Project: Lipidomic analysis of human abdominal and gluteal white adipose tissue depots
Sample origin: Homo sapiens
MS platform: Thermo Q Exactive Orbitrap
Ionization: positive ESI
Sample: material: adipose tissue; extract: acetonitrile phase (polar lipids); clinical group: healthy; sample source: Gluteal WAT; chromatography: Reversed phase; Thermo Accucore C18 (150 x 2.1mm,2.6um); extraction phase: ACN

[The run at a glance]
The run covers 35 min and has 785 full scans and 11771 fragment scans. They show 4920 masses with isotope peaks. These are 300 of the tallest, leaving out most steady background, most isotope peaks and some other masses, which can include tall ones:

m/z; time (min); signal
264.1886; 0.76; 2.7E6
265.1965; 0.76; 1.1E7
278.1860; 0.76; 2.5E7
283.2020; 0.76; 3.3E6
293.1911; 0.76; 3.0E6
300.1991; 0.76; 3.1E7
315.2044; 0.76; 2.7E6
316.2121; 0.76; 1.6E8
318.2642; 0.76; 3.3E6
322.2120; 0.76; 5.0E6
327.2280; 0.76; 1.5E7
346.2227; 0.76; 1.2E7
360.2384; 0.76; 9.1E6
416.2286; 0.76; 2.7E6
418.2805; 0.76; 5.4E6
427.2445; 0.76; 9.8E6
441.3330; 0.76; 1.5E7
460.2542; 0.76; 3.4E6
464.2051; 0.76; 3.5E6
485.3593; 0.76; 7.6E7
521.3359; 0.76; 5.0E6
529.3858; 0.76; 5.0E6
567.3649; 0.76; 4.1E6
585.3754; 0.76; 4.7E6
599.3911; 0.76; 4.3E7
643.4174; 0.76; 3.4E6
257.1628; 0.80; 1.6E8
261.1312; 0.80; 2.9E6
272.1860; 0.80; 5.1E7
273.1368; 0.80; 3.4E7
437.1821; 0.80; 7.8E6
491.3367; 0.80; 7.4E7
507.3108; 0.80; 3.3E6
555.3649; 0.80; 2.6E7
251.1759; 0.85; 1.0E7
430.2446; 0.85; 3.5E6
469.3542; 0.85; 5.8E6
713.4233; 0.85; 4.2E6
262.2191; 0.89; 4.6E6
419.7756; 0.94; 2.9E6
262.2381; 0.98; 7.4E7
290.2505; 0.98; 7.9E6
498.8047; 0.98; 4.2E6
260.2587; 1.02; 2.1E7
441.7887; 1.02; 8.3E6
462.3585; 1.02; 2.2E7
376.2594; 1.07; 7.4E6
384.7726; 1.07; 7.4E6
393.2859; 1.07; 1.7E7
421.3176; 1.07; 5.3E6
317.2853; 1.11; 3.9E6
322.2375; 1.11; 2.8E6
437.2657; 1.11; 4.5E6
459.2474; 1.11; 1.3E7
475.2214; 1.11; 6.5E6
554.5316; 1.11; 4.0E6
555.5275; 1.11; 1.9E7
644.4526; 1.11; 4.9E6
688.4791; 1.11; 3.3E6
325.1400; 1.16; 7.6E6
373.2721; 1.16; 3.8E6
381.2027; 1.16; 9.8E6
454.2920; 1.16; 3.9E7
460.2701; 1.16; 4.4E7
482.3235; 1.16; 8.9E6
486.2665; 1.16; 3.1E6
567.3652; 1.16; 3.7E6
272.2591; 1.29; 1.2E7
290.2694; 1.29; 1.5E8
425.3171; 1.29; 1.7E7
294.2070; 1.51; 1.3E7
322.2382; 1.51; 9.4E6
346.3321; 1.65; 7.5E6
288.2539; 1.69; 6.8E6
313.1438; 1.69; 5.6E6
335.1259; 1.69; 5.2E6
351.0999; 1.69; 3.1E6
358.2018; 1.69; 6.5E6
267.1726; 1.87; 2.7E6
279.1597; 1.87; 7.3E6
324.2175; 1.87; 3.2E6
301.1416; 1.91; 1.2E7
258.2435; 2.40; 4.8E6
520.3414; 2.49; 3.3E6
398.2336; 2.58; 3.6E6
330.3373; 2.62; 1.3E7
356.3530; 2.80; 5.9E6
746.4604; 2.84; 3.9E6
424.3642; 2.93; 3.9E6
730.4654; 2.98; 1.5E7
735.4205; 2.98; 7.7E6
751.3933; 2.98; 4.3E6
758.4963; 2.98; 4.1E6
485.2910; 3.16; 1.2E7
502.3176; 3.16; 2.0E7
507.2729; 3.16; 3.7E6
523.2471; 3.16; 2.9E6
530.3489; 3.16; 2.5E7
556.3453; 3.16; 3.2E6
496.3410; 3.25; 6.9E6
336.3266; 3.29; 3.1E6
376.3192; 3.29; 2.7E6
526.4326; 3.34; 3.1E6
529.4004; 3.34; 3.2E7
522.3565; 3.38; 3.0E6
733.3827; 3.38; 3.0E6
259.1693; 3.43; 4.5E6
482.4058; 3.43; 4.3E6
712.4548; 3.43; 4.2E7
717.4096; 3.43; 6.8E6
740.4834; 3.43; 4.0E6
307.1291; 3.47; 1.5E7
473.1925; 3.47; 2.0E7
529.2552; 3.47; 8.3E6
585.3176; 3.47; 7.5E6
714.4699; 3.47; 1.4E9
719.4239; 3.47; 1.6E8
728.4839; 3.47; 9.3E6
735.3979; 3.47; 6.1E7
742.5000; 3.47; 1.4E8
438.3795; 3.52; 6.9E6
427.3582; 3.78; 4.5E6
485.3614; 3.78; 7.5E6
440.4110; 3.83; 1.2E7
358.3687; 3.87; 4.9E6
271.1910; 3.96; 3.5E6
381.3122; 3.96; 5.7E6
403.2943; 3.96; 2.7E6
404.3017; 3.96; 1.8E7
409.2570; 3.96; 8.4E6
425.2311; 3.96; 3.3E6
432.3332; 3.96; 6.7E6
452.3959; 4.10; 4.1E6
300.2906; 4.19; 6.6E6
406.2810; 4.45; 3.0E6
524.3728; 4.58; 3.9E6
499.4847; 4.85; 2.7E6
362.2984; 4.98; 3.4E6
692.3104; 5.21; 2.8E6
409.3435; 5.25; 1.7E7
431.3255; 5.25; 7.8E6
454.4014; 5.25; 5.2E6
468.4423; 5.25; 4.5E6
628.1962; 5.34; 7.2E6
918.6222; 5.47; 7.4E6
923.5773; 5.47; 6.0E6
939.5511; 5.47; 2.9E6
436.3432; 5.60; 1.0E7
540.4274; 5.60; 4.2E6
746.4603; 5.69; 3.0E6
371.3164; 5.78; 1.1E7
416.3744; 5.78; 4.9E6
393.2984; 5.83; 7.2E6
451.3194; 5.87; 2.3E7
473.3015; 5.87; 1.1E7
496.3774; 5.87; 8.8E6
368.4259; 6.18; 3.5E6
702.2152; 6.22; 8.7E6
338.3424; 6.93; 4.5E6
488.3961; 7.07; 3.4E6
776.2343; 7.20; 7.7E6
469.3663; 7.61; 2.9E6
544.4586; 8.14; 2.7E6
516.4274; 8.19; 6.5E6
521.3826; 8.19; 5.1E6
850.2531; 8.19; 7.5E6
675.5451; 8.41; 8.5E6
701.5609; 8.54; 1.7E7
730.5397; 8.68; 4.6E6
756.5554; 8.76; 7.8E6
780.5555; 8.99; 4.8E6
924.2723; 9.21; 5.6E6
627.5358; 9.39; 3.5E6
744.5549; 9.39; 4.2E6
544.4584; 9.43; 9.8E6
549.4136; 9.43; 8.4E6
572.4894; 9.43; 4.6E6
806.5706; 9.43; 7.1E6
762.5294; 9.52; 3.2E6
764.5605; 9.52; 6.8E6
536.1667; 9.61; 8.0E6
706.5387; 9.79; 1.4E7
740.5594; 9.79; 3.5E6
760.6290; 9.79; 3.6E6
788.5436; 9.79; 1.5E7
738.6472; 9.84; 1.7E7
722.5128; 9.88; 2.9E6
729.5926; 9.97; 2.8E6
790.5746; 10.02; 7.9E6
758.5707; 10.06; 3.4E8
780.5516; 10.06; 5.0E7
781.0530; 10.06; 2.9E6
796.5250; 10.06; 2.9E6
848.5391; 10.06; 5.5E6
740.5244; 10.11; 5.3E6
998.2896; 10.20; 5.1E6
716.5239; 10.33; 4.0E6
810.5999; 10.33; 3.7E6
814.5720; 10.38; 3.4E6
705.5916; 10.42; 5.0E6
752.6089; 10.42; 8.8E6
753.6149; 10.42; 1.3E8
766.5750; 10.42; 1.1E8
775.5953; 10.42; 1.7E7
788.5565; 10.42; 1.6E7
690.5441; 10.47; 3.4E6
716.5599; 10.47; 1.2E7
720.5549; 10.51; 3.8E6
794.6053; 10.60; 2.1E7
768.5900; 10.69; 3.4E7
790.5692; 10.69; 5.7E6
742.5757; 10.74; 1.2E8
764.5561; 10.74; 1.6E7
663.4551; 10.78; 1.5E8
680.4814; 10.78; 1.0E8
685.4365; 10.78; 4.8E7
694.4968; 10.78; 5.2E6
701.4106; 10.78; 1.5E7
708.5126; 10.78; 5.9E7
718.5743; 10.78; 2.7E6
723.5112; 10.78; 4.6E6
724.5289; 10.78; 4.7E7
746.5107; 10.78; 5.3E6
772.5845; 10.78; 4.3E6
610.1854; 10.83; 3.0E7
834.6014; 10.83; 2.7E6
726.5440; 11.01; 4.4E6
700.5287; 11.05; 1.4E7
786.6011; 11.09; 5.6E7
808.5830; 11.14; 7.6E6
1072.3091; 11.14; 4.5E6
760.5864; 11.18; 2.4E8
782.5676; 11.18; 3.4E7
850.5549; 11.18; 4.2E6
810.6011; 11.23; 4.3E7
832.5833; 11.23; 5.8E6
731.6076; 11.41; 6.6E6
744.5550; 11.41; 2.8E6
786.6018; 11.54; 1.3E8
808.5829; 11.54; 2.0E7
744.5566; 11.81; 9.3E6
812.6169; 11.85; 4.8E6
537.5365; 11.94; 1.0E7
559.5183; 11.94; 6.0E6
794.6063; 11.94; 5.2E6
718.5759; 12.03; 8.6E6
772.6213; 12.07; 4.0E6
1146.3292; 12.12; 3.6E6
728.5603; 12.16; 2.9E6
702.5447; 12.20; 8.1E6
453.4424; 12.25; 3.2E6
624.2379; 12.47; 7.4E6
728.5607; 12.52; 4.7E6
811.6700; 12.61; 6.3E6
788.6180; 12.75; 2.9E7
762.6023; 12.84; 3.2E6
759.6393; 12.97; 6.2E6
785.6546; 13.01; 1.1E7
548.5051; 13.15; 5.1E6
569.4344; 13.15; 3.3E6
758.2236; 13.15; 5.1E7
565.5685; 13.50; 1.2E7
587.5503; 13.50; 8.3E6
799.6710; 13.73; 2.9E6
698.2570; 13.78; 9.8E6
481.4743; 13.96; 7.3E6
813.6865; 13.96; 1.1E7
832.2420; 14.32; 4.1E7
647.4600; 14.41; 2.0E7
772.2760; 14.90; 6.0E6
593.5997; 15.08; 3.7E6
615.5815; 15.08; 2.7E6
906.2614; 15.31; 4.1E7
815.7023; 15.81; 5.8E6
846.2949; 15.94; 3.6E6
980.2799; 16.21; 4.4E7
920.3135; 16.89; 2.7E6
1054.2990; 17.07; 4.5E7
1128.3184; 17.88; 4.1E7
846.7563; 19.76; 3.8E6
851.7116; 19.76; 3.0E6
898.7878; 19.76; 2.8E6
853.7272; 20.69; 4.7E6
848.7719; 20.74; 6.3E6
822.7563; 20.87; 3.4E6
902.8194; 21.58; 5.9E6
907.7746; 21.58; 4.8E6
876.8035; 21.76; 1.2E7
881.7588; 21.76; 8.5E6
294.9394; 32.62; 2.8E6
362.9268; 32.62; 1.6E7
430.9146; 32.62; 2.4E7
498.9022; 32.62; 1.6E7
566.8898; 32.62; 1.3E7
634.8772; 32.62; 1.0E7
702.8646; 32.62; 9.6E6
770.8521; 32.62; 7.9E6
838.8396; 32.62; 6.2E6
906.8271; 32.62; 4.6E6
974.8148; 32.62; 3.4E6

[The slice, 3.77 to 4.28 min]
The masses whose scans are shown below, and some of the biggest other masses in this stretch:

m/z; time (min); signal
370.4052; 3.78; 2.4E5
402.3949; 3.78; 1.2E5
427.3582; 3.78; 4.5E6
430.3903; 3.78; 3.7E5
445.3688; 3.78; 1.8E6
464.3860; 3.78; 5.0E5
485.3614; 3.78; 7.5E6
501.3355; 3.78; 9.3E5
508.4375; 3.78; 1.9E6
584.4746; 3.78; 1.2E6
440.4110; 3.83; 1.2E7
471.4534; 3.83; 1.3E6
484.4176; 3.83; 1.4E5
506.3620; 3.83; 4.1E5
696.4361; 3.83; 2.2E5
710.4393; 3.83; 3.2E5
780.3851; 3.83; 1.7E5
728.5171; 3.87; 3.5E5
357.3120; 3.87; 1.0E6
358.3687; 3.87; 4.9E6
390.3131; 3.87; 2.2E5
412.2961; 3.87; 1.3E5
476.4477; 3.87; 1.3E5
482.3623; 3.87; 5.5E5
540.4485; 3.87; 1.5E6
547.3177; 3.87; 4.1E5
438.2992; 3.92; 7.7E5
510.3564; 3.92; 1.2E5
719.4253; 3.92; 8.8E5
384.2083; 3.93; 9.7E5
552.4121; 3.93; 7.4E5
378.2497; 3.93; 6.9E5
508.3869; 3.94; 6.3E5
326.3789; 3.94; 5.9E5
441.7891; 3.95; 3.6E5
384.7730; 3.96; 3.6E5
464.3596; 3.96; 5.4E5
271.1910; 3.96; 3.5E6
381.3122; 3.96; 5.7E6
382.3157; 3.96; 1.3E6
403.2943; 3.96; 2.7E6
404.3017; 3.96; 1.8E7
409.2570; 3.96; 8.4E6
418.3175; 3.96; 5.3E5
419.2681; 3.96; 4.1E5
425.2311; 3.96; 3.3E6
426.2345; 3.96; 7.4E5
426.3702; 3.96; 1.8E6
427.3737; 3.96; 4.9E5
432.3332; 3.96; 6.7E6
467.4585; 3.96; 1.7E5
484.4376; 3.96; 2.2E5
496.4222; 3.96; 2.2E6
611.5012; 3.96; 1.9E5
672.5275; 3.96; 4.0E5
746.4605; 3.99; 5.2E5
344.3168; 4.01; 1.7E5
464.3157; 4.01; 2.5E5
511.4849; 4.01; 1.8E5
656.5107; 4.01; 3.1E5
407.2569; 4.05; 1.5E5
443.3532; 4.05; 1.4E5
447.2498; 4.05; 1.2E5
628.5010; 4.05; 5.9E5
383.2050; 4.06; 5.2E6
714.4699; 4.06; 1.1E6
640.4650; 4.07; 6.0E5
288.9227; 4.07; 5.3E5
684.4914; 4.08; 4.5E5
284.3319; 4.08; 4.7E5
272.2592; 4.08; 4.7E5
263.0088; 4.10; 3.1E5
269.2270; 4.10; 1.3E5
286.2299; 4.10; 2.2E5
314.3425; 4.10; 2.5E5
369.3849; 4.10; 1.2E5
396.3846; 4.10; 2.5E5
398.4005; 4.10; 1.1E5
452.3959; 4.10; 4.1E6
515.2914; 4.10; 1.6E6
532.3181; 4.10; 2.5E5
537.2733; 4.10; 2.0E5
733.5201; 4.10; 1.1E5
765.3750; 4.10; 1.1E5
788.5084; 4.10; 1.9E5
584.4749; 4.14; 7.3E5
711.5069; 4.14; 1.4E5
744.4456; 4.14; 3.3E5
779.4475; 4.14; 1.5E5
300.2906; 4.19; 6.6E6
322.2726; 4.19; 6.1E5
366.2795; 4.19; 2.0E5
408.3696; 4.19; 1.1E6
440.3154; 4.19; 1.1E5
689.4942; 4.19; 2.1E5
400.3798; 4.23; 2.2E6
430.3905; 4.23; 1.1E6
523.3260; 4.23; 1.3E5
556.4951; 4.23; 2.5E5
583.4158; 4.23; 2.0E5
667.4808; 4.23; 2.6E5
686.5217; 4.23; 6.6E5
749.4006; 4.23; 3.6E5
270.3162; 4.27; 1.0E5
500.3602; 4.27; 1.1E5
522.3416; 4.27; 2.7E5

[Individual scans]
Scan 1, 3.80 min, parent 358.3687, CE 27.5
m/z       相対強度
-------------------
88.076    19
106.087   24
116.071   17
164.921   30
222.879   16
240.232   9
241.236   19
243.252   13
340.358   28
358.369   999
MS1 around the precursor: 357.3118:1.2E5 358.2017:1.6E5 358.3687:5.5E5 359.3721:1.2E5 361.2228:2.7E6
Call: Ion formula probably C22H48NO2+.

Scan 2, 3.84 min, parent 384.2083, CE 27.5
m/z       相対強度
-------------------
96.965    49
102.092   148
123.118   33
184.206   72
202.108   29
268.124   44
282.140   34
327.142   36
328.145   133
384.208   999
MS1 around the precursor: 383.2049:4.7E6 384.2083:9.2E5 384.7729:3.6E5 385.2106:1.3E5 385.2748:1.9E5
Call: Precursor loses C4H8 to 328.145. Small ions: 123.118 C9H15+, 102.092 C5H12NO+. No confident formula. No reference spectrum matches.

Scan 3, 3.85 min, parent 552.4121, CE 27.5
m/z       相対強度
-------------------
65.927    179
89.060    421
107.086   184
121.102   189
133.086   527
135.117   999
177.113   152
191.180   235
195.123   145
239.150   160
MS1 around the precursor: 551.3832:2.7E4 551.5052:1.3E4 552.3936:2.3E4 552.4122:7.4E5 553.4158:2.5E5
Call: Ion formula probably C28H58NO9+. Confidence 0.64.
Peak assignments:
89.060 C4H9O2+
107.086 C8H11+
121.102 C9H13+
133.086 C6H13O3+
135.117 C10H15+
177.113 C8H17O4+
191.180 C14H23+
195.123 C8H19O5+
239.150 C10H23O6+

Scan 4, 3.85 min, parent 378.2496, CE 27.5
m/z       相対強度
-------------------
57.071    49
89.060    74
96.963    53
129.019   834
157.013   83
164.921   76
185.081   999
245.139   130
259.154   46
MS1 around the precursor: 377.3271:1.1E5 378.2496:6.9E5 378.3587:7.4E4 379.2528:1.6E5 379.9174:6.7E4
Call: Likely Tributyl citrate, CCCCOC(=O)CC(O)(CC(=O)OCCCC)C(=O)OCCCC (C18H32O7, [M+NH4]+). Confidence 0.72.
Peak assignments:
57.071 C4H9+
89.060 C4H9O2+
129.019 C5H5O4+
157.013 C6H5O5+
185.081 C9H13O4+
245.139 C12H21O5+
259.154 C13H23O5+
Candidates for C18H32O7 [M+NH4]+, with the chance of each:
Tributyl citrate, CCCCOC(=O)CC(O)(CC(=O)OCCCC)C(=O)OCCCC (72%)
tris(2-methylpropyl) 2-hydroxypropane-1,2,3-tricarboxylate, CC(C)COC(=O)CC(O)(CC(=O)OCC(C)C)C(=O)OCC(C)C (5%)
dibutyl 2-(1-butylperoxyethenyl)-2-hydroxybutanedioate, C=C(OOCCCC)C(O)(CC(=O)OCCCC)C(=O)OCCCC (3%)
not listed (20%)

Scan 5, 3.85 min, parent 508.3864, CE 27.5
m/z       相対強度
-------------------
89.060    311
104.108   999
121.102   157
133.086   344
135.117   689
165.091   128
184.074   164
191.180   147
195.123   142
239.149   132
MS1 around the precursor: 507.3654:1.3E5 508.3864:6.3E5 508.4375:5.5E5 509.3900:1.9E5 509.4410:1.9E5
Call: Ion formula probably C26H54NO8+. A better scan would help confirm this. Confidence 0.76.
Peak assignments:
89.060 C4H9O2+
121.102 C9H13+
133.086 C6H13O3+
135.117 C10H15+
165.091 C10H13O2+
191.180 C14H23+
195.123 C8H19O5+
239.149 C10H23O6+

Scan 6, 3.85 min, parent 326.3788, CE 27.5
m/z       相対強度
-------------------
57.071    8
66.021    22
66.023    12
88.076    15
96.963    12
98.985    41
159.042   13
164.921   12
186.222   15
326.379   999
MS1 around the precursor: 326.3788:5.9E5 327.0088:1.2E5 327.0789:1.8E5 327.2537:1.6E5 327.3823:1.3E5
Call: Ion formula probably C22H48N+.

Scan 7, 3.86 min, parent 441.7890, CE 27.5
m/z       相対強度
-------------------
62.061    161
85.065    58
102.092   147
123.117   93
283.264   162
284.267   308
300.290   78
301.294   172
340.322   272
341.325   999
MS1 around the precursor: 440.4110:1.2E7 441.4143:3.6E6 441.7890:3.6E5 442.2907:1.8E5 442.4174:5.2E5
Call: Small ions: 123.117 C9H15+, 102.092 C5H12NO+, 85.065 C5H9O+. No confident formula. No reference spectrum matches. The spectrum may be mixed.

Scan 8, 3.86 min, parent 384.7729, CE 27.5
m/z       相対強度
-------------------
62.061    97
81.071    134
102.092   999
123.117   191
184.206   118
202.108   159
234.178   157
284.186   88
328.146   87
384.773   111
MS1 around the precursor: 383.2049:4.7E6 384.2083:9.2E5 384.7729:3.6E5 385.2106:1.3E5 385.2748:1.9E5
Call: Small ions: 123.117 C9H15+, 102.092 C5H12NO+, 81.071 C6H9+. No confident formula. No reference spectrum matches. The spectrum may be mixed.

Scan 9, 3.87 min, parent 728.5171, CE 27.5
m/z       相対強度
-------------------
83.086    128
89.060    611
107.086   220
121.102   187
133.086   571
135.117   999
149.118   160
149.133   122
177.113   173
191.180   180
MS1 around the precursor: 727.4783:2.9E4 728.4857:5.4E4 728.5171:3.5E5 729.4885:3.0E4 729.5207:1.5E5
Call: Ion formula probably C36H74NO13+. This spectrum alone may not be enough to confirm it. Confidence 0.81.
Peak assignments:
83.086 C6H11+
89.060 C4H9O2+
107.086 C8H11+
121.102 C9H13+
133.086 C6H13O3+
135.117 C10H15+
149.118 C7H17O3+
149.133 C11H17+
177.113 C8H17O4+
191.180 C14H23+
Candidates for C36H70O13 [M+NH4]+, with the chance of each:
CCCCCCCCCC(=O)OCCOCCOCCOCCOCCOCCOCCOCCOCCOCCOC(=O)CCCCC (12%)
CCCCC(CC)C(=O)OCCOCCOCCOCCOCCOCCOCCOCCOCCOCCOC(=O)C(CC)CCCC (8%)
CCCCCCCC(=O)OCCOCCOCCOCCOCCOCCOCCOCCOCCOCCOC(=O)C(CC)CCCC (4%)
not listed (76%)

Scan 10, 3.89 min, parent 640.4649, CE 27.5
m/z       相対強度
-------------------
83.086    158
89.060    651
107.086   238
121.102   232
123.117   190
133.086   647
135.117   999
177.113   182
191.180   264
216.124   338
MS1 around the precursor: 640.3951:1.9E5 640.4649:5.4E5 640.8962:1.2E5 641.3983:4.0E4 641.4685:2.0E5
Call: Ion formula probably C32H66NO11+. This spectrum alone may not be enough to confirm it. Confidence 0.79.
Peak assignments:
83.086 C6H11+
89.060 C4H9O2+
107.086 C8H11+
121.102 C9H13+
123.117 C9H15+
133.086 C6H13O3+
135.117 C10H15+
177.113 C8H17O4+
191.180 C14H23+
216.124 C10H18NO4+

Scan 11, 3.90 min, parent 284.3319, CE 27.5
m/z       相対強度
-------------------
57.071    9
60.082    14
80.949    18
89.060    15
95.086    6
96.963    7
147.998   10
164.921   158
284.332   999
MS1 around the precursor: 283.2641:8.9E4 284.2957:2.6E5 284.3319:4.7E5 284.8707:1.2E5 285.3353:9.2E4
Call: Ion formula probably C19H42N+. This spectrum alone may not be enough to confirm it.

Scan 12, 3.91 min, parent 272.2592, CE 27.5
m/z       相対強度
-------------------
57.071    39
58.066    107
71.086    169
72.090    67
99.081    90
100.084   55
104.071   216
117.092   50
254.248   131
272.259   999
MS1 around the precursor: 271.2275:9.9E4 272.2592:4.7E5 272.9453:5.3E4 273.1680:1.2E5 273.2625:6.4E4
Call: Tentatively 2-(Dodecyldimethylammonio)acetate, CCCCCCCCCCCC[N+](C)(C)CC(=O)[O-] or a related isomer (C16H33NO2, [M+H]+). Confidence 0.60.
Peak assignments:
57.071 C4H9+
58.066 C3H8N+
71.086 C5H11+
99.081 C6H11O+
104.071 C4H10NO2+
117.092 C6H13O2+
254.248 C16H32NO+ (loss of H2O)
272.259 C16H34NO2+ (precursor)

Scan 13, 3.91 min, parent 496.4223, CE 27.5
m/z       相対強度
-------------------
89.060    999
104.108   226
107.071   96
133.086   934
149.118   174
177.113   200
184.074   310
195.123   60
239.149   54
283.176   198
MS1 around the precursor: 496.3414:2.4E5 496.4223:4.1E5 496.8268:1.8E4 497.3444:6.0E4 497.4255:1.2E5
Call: Small ions: 149.118 C7H17O3+, 133.086 C6H13O3+, 107.071 C4H11O3+, 104.108 C5H14NO+, 89.060 C4H9O2+. No confident formula. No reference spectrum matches.

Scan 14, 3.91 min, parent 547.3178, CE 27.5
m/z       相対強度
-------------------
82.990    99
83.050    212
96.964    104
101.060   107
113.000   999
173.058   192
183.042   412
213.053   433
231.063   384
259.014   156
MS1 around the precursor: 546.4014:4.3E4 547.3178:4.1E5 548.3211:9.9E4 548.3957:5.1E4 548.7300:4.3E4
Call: Ion formula probably C24H53O9P2+. Confidence 0.50.
Peak assignments:
82.990 H4O3P+
83.050 C5H7O+
101.060 C5H9O2+
113.000 CH6O4P+
173.058 C4H14O5P+
183.042 C5H12O5P+
213.053 C6H14O6P+
259.014 C6H13O7P2+

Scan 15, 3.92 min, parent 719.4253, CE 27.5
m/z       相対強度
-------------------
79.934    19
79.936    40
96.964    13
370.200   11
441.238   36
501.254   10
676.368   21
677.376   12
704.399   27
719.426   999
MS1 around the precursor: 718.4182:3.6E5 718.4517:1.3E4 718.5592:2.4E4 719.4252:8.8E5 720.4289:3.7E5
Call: Ion formula probably C40H60N2NaO8+. Another ion of the same compound would help confirm this.

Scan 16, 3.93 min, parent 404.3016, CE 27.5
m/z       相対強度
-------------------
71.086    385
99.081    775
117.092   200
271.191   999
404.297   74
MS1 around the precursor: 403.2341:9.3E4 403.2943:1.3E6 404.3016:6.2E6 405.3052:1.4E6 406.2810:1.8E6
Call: Tentatively Tricaproin (C6:0), CCCCCC(=O)OCC(COC(=O)CCCCC)OC(=O)CCCCC (C21H38O6, [M+NH4]+). Confidence 0.62.
Peak assignments:
71.086 C5H11+
99.081 C6H11O+
117.092 C6H13O2+
271.191 C15H27O4+
404.297 C21H42NO6+ (precursor)
Candidates for C21H38O6 [M+NH4]+, with the chance of each:
Tricaproin (C6:0), CCCCCC(=O)OCC(COC(=O)CCCCC)OC(=O)CCCCC (62%)
not listed (38%)

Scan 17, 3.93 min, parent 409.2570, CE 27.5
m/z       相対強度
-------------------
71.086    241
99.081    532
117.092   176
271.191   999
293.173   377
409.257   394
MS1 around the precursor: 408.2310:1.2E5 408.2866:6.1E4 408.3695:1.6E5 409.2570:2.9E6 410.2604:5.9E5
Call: Elutes with scan 16, and the two masses fit one molecule, C21H38O6, as [M+NH4]+ there and [M+Na]+ here. Likely Tricaproin (C6:0), CCCCCC(=O)OCC(COC(=O)CCCCC)OC(=O)CCCCC (C21H38O6, [M+Na]+). Confidence 0.71. Likely class: Glycerolipids.
Peak assignments:
71.086 C5H11+
99.081 C6H11O+
117.092 C6H13O2+
271.191 C15H27O4+
293.173 C15H26NaO4+
409.257 C21H38NaO6+ (precursor)
Candidates for C21H38O6 [M+Na]+, with the chance of each:
Tricaproin (C6:0), CCCCCC(=O)OCC(COC(=O)CCCCC)OC(=O)CCCCC (71%)
2,3-bis(2-methylpentanoyloxy)propyl 2-methylpentanoate, CCCC(C)C(=O)OCC(COC(=O)C(C)CCC)OC(=O)C(C)CCC (4%)
2,3-bis(2-ethylbutanoyloxy)propyl 2-ethylbutanoate, CCC(CC)C(=O)OCC(COC(=O)C(CC)CC)OC(=O)C(CC)CC (4%)
not listed (21%)

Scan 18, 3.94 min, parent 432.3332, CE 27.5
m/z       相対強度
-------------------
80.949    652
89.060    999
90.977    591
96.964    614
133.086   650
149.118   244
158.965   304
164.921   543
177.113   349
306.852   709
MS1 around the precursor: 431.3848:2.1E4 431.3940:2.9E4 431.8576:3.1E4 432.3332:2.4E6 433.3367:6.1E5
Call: Ion formula probably C23H46NO6+. This spectrum alone may not be enough to confirm it. Some main peaks are unassigned, so the spectrum may be mixed.

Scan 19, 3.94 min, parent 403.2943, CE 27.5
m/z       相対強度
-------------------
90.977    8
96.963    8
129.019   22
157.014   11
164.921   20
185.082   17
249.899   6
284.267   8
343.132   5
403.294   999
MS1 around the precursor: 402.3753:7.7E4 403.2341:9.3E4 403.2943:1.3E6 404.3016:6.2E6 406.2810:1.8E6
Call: Small ions: 157.014 C6H5O5+, 129.019 C5H5O4+. No confident formula. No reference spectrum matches.

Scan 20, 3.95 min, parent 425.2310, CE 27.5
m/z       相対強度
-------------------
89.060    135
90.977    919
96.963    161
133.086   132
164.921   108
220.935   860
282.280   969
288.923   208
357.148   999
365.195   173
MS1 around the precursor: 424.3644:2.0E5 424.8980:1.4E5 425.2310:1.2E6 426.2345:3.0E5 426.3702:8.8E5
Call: Appears at about the same time as scan 17, and together they fit one molecule, C21H38O6, as [M+Na]+ there and [M+K]+ here. That would make the ion C21H38KO6+.

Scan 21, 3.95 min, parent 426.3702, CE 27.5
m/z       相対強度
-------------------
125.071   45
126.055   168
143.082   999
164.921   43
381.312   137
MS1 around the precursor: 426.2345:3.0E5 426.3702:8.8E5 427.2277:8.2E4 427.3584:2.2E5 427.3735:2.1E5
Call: Precursor loses C2H7N to 381.312. Tentative formulas, best first: C24H48N3O3+, score 0.87. Top candidate: [M+H]+ of C24H47N3O3. Under C24H48N3O3+: fragments: 381.312 C22H41N2O3+, 143.082 C6H11N2O2+, 126.055 C6H8NO2+, 125.071 C6H9N2O+. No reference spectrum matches.

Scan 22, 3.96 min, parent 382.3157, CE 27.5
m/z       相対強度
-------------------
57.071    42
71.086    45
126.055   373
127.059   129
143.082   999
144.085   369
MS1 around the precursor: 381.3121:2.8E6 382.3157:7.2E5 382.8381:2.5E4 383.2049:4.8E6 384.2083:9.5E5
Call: C22H41N2O3+; most likely C22H40N2O3 as [M+H]+. No structure assigned. What was isolated is the M+1 isotope of that ion. Confidence 0.74.

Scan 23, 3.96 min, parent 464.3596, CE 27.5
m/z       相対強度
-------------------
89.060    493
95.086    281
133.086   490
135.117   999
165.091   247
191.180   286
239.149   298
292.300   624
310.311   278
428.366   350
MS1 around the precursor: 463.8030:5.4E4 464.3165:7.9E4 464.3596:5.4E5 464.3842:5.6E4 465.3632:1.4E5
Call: Ion formula probably C24H50NO7+. This spectrum alone may not be enough to confirm it. Confidence 0.81.
Peak assignments:
95.086 C7H11+
135.117 C10H15+
165.091 C10H13O2+
191.180 C14H23+
239.149 C10H23O6+
310.311 C20H40NO+

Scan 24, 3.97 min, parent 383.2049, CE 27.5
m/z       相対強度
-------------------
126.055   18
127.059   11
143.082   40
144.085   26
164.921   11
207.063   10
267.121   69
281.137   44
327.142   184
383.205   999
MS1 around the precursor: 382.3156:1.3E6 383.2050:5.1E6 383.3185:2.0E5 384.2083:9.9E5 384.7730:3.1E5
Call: Likely Tributyl citrate, CCCCOC(=O)CC(O)(CC(=O)OCCCC)C(=O)OCCCC (C18H32O7, [M+Na]+). Confidence 0.85. Likely class: Carboxylic acids and derivatives.
Peak assignments:
207.063 C9H12NaO4+
267.121 C12H20NaO5+
281.137 C13H22NaO5+
327.142 C14H24NaO7+ (loss of C4H8)
383.205 C18H32NaO7+ (precursor)
Candidates for C18H32O7 [M+Na]+, with the chance of each:
Tributyl citrate, CCCCOC(=O)CC(O)(CC(=O)OCCCC)C(=O)OCCCC (85%)
tris(2-methylpropyl) 2-hydroxypropane-1,2,3-tricarboxylate, CC(C)COC(=O)CC(O)(CC(=O)OCC(C)C)C(=O)OCC(C)C (6%)
not listed (9%)

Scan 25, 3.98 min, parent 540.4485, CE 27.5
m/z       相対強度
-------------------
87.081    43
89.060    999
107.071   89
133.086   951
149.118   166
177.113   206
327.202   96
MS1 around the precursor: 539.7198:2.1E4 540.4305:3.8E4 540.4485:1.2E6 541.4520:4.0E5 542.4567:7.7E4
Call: Tentatively CCCCCCCCCCCCCCOCCOCCOCCOCCOCCOCCOCCO or a related isomer (C28H58O8, [M+NH4]+). Confidence 0.58.
Peak assignments:
87.081 C5H11O+
107.071 C4H11O3+
149.118 C7H17O3+
327.202 C14H31O8+

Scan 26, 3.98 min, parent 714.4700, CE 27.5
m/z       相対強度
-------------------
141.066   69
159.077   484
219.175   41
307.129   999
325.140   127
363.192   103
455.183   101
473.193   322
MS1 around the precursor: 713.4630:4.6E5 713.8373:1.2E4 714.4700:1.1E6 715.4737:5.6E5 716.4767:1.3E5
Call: Likely Antioxidant 697, CC(C)(C)c1cc(CCC(=O)OCCNC(=O)C(=O)NCCOC(=O)CCc2cc(C(C)(C)C)c(O)c(C(C)(C)C)c2)cc(C(C)(C)C)c1O (C40H60N2O8, [M+NH4]+). Confidence 0.84.
Peak assignments:
141.066 C6H9N2O2+
159.077 C6H11N2O3+
219.175 C15H23O+
307.129 C15H19N2O5+
325.140 C15H21N2O6+
363.192 C19H27N2O5+
473.193 C24H29N2O8+
Candidates for C40H60N2O8 [M+NH4]+, with the chance of each:
Antioxidant 697, CC(C)(C)c1cc(CCC(=O)OCCNC(=O)C(=O)NCCOC(=O)CCc2cc(C(C)(C)C)c(O)c(C(C)(C)C)c2)cc(C(C)(C)C)c1O (84%)
not listed (16%)

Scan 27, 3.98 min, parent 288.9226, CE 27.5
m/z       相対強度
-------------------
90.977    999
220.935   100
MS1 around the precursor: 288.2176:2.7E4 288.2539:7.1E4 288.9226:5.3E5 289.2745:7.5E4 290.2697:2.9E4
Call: Likely inorganic or metal-containing ion. Confidence 0.80.

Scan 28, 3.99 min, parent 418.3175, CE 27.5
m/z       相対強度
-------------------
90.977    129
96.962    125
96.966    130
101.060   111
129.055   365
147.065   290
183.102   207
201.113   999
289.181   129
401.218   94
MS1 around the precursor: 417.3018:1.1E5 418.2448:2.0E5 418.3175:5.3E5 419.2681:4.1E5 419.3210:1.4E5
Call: Tentative formulas, best first: C22H44NO6+, score 0.62. Under C22H44NO6+: peaks explained: 201.113 C10H17O4+, 183.102 C10H15O3+, 147.065 C6H11O4+, 129.055 C6H9O3+, 101.060 C5H9O2+. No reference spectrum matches.

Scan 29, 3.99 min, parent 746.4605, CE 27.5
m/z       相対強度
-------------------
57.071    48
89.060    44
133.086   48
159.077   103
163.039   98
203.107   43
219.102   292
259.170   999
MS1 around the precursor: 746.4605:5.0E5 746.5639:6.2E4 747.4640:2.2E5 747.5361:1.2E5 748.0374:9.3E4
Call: Small ions: 159.077 C6H11N2O3+. Tentative formulas, best first: C40H64N3O10+, score 0.27. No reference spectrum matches.

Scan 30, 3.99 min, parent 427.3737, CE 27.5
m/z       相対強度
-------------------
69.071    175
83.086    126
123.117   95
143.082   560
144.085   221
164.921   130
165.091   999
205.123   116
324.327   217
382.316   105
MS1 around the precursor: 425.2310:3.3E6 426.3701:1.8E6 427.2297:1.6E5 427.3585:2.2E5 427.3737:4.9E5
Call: Small ions: 143.082 C6H11N2O2+, 123.117 C9H15+, 83.086 C6H11+. No confident formula. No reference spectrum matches. The spectrum may be mixed.

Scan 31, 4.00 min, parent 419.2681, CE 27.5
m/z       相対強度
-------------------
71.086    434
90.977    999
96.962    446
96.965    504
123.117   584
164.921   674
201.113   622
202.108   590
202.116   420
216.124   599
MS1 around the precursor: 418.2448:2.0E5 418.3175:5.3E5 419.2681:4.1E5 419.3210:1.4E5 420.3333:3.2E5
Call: The ion is C22H40KN2O3+. Another ion of the same compound would help confirm this.

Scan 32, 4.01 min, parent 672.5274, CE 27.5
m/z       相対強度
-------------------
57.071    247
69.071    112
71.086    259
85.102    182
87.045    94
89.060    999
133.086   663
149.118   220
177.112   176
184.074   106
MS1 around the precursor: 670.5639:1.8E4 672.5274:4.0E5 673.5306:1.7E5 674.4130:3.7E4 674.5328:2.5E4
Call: Tentatively CCCCCCCCCCCCCCOCCOCCOCCOCCOCCOCCOCCOCCOCCOCCO or a related isomer (C34H70O11, [M+NH4]+). Confidence 0.58. Likely class: Organooxygen compounds.
Peak assignments:
57.071 C4H9+
69.071 C5H9+
71.086 C5H11+
85.102 C6H13+
87.045 C4H7O2+
89.060 C4H9O2+
133.086 C6H13O3+
149.118 C7H17O3+
177.112 C8H17O4+

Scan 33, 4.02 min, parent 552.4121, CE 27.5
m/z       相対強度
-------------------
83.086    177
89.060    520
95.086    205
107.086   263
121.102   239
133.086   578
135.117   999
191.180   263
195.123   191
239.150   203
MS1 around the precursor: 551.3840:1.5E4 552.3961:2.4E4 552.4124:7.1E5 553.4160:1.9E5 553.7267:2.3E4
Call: Ion formula probably C28H58NO9+. Confidence 0.64.
Peak assignments:
83.086 C6H11+
89.060 C4H9O2+
95.086 C7H11+
107.086 C8H11+
121.102 C9H13+
133.086 C6H13O3+
135.117 C10H15+
191.180 C14H23+
195.123 C8H19O5+
239.150 C10H23O6+

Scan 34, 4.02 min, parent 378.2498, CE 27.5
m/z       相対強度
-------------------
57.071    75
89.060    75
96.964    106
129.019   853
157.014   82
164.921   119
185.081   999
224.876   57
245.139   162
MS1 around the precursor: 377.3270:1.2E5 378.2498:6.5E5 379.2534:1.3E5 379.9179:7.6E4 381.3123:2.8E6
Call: Likely Tributyl citrate, CCCCOC(=O)CC(O)(CC(=O)OCCCC)C(=O)OCCCC (C18H32O7, [M+NH4]+). Confidence 0.72.
Peak assignments:
57.071 C4H9+
89.060 C4H9O2+
129.019 C5H5O4+
157.014 C6H5O5+
185.081 C9H13O4+
245.139 C12H21O5+
Candidates for C18H32O7 [M+NH4]+, with the chance of each:
Tributyl citrate, CCCCOC(=O)CC(O)(CC(=O)OCCCC)C(=O)OCCCC (72%)
tris(2-methylpropyl) 2-hydroxypropane-1,2,3-tricarboxylate, CC(C)COC(=O)CC(O)(CC(=O)OCC(C)C)C(=O)OCC(C)C (5%)
dibutyl 2-(1-butylperoxyethenyl)-2-hydroxybutanedioate, C=C(OOCCCC)C(O)(CC(=O)OCCCC)C(=O)OCCCC (3%)
not listed (20%)

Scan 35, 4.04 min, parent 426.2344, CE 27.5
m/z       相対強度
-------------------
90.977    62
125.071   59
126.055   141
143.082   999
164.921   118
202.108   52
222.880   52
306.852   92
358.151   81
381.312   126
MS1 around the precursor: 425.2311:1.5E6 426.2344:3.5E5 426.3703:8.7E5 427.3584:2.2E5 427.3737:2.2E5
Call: Small ions: 143.082 C6H11N2O2+, 126.055 C6H8NO2+, 125.071 C6H9N2O+. No confident formula. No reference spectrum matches. The spectrum may be mixed.

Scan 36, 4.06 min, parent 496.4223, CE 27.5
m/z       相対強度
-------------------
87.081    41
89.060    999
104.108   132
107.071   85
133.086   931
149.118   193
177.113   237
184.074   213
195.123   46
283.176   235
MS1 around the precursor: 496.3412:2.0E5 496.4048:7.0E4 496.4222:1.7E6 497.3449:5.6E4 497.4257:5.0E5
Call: C26H58NO7+; most likely C26H54O7 as [M+NH4]+. No structure assigned. Confidence 0.88.
Peak assignments:
87.081 C5H11O+
107.071 C4H11O3+
149.118 C7H17O3+
195.123 C8H19O5+
283.176 C12H27O7+

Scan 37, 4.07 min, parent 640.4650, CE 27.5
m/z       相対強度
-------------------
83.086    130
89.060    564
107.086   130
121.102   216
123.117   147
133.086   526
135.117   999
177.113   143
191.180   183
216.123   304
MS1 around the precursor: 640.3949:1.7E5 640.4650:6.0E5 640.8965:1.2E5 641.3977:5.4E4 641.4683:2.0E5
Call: Ion formula probably C32H66NO11+. This spectrum alone may not be enough to confirm it. Confidence 0.79.
Peak assignments:
83.086 C6H11+
89.060 C4H9O2+
107.086 C8H11+
121.102 C9H13+
123.117 C9H15+
133.086 C6H13O3+
135.117 C10H15+
177.113 C8H17O4+
191.180 C14H23+
216.123 C10H18NO4+

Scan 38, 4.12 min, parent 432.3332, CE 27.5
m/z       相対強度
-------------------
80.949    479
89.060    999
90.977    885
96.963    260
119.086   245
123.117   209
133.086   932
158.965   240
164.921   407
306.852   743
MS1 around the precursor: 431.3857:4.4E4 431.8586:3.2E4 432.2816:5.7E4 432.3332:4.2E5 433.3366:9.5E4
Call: Small ions: 133.086 C6H13O3+, 123.117 C9H15+, 119.086 C9H11+, 89.060 C4H9O2+. No confident formula. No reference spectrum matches.

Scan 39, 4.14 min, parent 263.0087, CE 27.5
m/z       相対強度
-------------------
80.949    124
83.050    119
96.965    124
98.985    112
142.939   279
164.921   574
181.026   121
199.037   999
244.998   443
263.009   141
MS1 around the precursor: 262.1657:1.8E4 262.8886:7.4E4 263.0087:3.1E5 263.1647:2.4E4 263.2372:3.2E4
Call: Precursor loses H2O to 244.998. Small ions: 83.050 C5H7O+. No confident formula. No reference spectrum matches.

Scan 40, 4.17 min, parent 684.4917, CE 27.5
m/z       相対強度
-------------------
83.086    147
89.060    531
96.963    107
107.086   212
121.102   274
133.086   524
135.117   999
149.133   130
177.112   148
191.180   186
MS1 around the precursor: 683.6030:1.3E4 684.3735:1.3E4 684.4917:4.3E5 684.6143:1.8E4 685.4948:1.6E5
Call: C34H70NO12+; most likely C34H66O12 as [M+NH4]+. No structure assigned. Confidence 0.70.
Peak assignments:
83.086 C6H11+
89.060 C4H9O2+
107.086 C8H11+
121.102 C9H13+
133.086 C6H13O3+
135.117 C10H15+
149.133 C11H17+
177.112 C8H17O4+
191.180 C14H23+
Candidates for C34H66O12 [M+NH4]+, with the chance of each:
CC(C)CC(C)(C#CC(C)(CC(C)C)OCCOCCOCCOCCOCCO)OCCOCCOCCOCCOCCO (35%)
not listed (65%)

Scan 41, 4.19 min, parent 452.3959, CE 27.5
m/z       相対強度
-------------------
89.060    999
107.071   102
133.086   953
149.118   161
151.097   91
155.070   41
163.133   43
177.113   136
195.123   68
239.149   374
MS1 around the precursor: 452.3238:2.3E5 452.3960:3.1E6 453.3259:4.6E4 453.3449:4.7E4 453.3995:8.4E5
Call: C24H54NO6+; most likely C24H50O6 as [M+NH4]+. No structure assigned. Confidence 0.78.
Peak assignments:
107.071 C4H11O3+
149.118 C7H17O3+
151.097 C6H15O4+
155.070 C8H11O3+
163.133 C8H19O3+
195.123 C8H19O5+
239.149 C10H23O6+
Candidates for C24H50O6 [M+NH4]+, with the chance of each:
CCCCCCCCCCCCCCOCCOCCOCCOCCOCCO (30%)
CCCCCCCCCCOCCOCCOCCOCCOCCOCCCC (9%)
not listed (61%)

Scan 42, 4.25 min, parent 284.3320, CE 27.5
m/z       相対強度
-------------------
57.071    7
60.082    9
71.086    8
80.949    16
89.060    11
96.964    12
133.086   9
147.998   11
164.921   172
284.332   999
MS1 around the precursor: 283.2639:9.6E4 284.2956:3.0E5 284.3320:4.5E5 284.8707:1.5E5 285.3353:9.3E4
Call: Ion formula probably C19H42N+. The spectrum may be mixed.

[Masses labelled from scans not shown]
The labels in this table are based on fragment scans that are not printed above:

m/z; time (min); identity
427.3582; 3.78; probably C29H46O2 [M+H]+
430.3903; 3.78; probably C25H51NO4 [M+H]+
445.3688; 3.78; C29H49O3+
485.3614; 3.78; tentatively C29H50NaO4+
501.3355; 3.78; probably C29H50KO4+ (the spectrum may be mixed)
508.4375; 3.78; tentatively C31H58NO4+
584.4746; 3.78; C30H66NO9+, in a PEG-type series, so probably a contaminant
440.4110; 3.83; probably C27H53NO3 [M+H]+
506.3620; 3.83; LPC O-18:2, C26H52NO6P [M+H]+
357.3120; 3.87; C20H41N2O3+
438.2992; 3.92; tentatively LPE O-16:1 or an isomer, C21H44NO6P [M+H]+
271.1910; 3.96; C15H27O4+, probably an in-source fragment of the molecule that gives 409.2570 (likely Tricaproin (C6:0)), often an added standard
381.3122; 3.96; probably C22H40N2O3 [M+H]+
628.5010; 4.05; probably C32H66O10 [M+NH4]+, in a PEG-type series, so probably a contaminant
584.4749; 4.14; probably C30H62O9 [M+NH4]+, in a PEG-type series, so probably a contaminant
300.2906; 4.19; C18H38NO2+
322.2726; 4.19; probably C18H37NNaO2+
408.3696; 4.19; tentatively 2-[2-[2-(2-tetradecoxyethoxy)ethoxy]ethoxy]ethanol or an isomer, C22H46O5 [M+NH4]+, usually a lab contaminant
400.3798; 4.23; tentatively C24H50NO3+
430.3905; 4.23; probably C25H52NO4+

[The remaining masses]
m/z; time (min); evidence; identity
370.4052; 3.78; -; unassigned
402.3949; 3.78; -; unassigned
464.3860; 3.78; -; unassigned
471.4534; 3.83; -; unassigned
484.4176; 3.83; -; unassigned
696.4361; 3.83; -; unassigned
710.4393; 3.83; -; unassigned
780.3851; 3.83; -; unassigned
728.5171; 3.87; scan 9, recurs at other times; tentatively C36H74NO13+ (perhaps background, or a peak's tail)
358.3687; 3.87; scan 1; tentatively C22H48NO2+
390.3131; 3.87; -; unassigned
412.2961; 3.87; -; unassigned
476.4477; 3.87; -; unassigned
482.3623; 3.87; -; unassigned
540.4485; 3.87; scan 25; tentatively CCCCCCCCCCCCCCOCCOCCOCCOCCOCCOCCOCCO or an isomer, C28H58O8 [M+NH4]+, usually a lab contaminant
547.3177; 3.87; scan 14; tentatively C24H53O9P2+
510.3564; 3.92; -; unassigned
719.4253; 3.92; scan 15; tentatively C40H60N2NaO8+
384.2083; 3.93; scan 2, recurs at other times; unassigned (perhaps background, or a peak's tail)
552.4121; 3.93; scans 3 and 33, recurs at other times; tentatively C28H58NO9+ (perhaps background, or a peak's tail)
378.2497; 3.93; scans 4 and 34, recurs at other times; likely Tributyl citrate, C18H32O7 [M+NH4]+, usually a lab contaminant (perhaps background, or a peak's tail)
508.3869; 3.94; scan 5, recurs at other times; tentatively C26H54NO8+ (perhaps background, or a peak's tail)
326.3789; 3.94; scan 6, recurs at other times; tentatively C22H48N+ (perhaps background, or a peak's tail)
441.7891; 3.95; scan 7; unassigned
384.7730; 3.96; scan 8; unassigned
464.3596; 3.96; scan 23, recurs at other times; tentatively C24H50NO7+ (perhaps background, or a peak's tail)
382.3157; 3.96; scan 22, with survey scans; probably an isotope peak of 381.3122
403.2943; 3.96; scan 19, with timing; probably [M+Na]+ of the molecule that gives 381.3122 (C22H40N2O3)
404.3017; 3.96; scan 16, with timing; probably [M+NH4]+ of the molecule that gives 409.2570 (likely Tricaproin (C6:0)), often an added standard
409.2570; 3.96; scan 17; likely Tricaproin (C6:0), C21H38O6 [M+Na]+, often an added standard
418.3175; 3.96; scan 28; unassigned
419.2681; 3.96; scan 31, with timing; probably [M+K]+ of the molecule that gives 381.3122 (C22H40N2O3)
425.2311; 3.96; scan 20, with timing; probably [M+K]+ of the molecule that gives 409.2570 (likely Tricaproin (C6:0)), often an added standard
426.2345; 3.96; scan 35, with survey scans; probably an isotope peak of 425.2311
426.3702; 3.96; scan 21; unassigned
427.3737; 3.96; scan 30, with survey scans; probably an isotope peak of 426.3702
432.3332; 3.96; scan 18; tentatively C23H46NO6+ (the spectrum may be mixed)
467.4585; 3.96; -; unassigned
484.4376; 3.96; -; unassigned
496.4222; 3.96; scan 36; probably C26H54O7 [M+NH4]+, in a PEG-type series, so probably a contaminant
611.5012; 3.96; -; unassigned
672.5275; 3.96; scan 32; tentatively CCCCCCCCCCCCCCOCCOCCOCCOCCOCCOCCOCCOCCOCCOCCO or an isomer, C34H70O11 [M+NH4]+, usually a lab contaminant
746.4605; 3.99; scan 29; unassigned
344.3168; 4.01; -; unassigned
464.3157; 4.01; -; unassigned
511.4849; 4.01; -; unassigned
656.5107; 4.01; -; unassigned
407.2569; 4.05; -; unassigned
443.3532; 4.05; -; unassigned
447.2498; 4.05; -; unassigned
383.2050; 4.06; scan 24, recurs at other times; likely Tributyl citrate, C18H32O7 [M+Na]+, usually a lab contaminant (perhaps background, or a peak's tail)
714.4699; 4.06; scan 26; likely Antioxidant 697, C40H60N2O8 [M+NH4]+, usually a lab contaminant
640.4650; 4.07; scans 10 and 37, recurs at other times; tentatively C32H66NO11+ (perhaps background, or a peak's tail)
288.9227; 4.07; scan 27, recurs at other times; probably an inorganic or metal-containing ion (perhaps background, or a peak's tail)
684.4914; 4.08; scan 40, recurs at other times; probably C34H66O12 [M+NH4]+ (perhaps background, or a peak's tail)
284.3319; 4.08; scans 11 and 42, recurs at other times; tentatively C19H42N+ (perhaps background, or a peak's tail)
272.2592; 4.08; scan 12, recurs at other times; tentatively 2-(Dodecyldimethylammonio)acetate or an isomer, C16H33NO2 [M+H]+, usually a lab contaminant (perhaps background, or a peak's tail)
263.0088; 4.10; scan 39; unassigned
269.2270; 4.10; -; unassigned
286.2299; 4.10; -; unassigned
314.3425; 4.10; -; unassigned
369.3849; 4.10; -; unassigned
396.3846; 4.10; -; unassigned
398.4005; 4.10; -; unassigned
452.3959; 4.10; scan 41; probably C24H50O6 [M+NH4]+, in a PEG-type series, so probably a contaminant
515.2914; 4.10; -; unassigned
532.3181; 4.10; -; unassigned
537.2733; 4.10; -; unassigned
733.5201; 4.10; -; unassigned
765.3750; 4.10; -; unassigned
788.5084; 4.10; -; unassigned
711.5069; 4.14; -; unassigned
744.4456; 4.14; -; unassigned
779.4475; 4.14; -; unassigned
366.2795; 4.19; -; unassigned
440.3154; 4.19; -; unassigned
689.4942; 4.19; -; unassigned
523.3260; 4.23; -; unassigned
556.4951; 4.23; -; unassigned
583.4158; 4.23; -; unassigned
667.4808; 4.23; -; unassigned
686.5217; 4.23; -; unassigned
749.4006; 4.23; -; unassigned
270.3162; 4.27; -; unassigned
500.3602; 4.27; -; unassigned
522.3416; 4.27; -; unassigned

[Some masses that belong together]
- At 3.96 min, 4 masses probably come from one molecule, likely Tricaproin (C6:0) (C21H38O6), often an added standard: 409.2570 [M+Na]+, 404.3017 [M+NH4]+, 425.2311 [M+K]+ and 271.1910 fragment.
- At 3.96 min, 3 masses probably come from one molecule, C22H40N2O3: 381.3122 [M+H]+, 403.2943 [M+Na]+ and 419.2681 [M+K]+.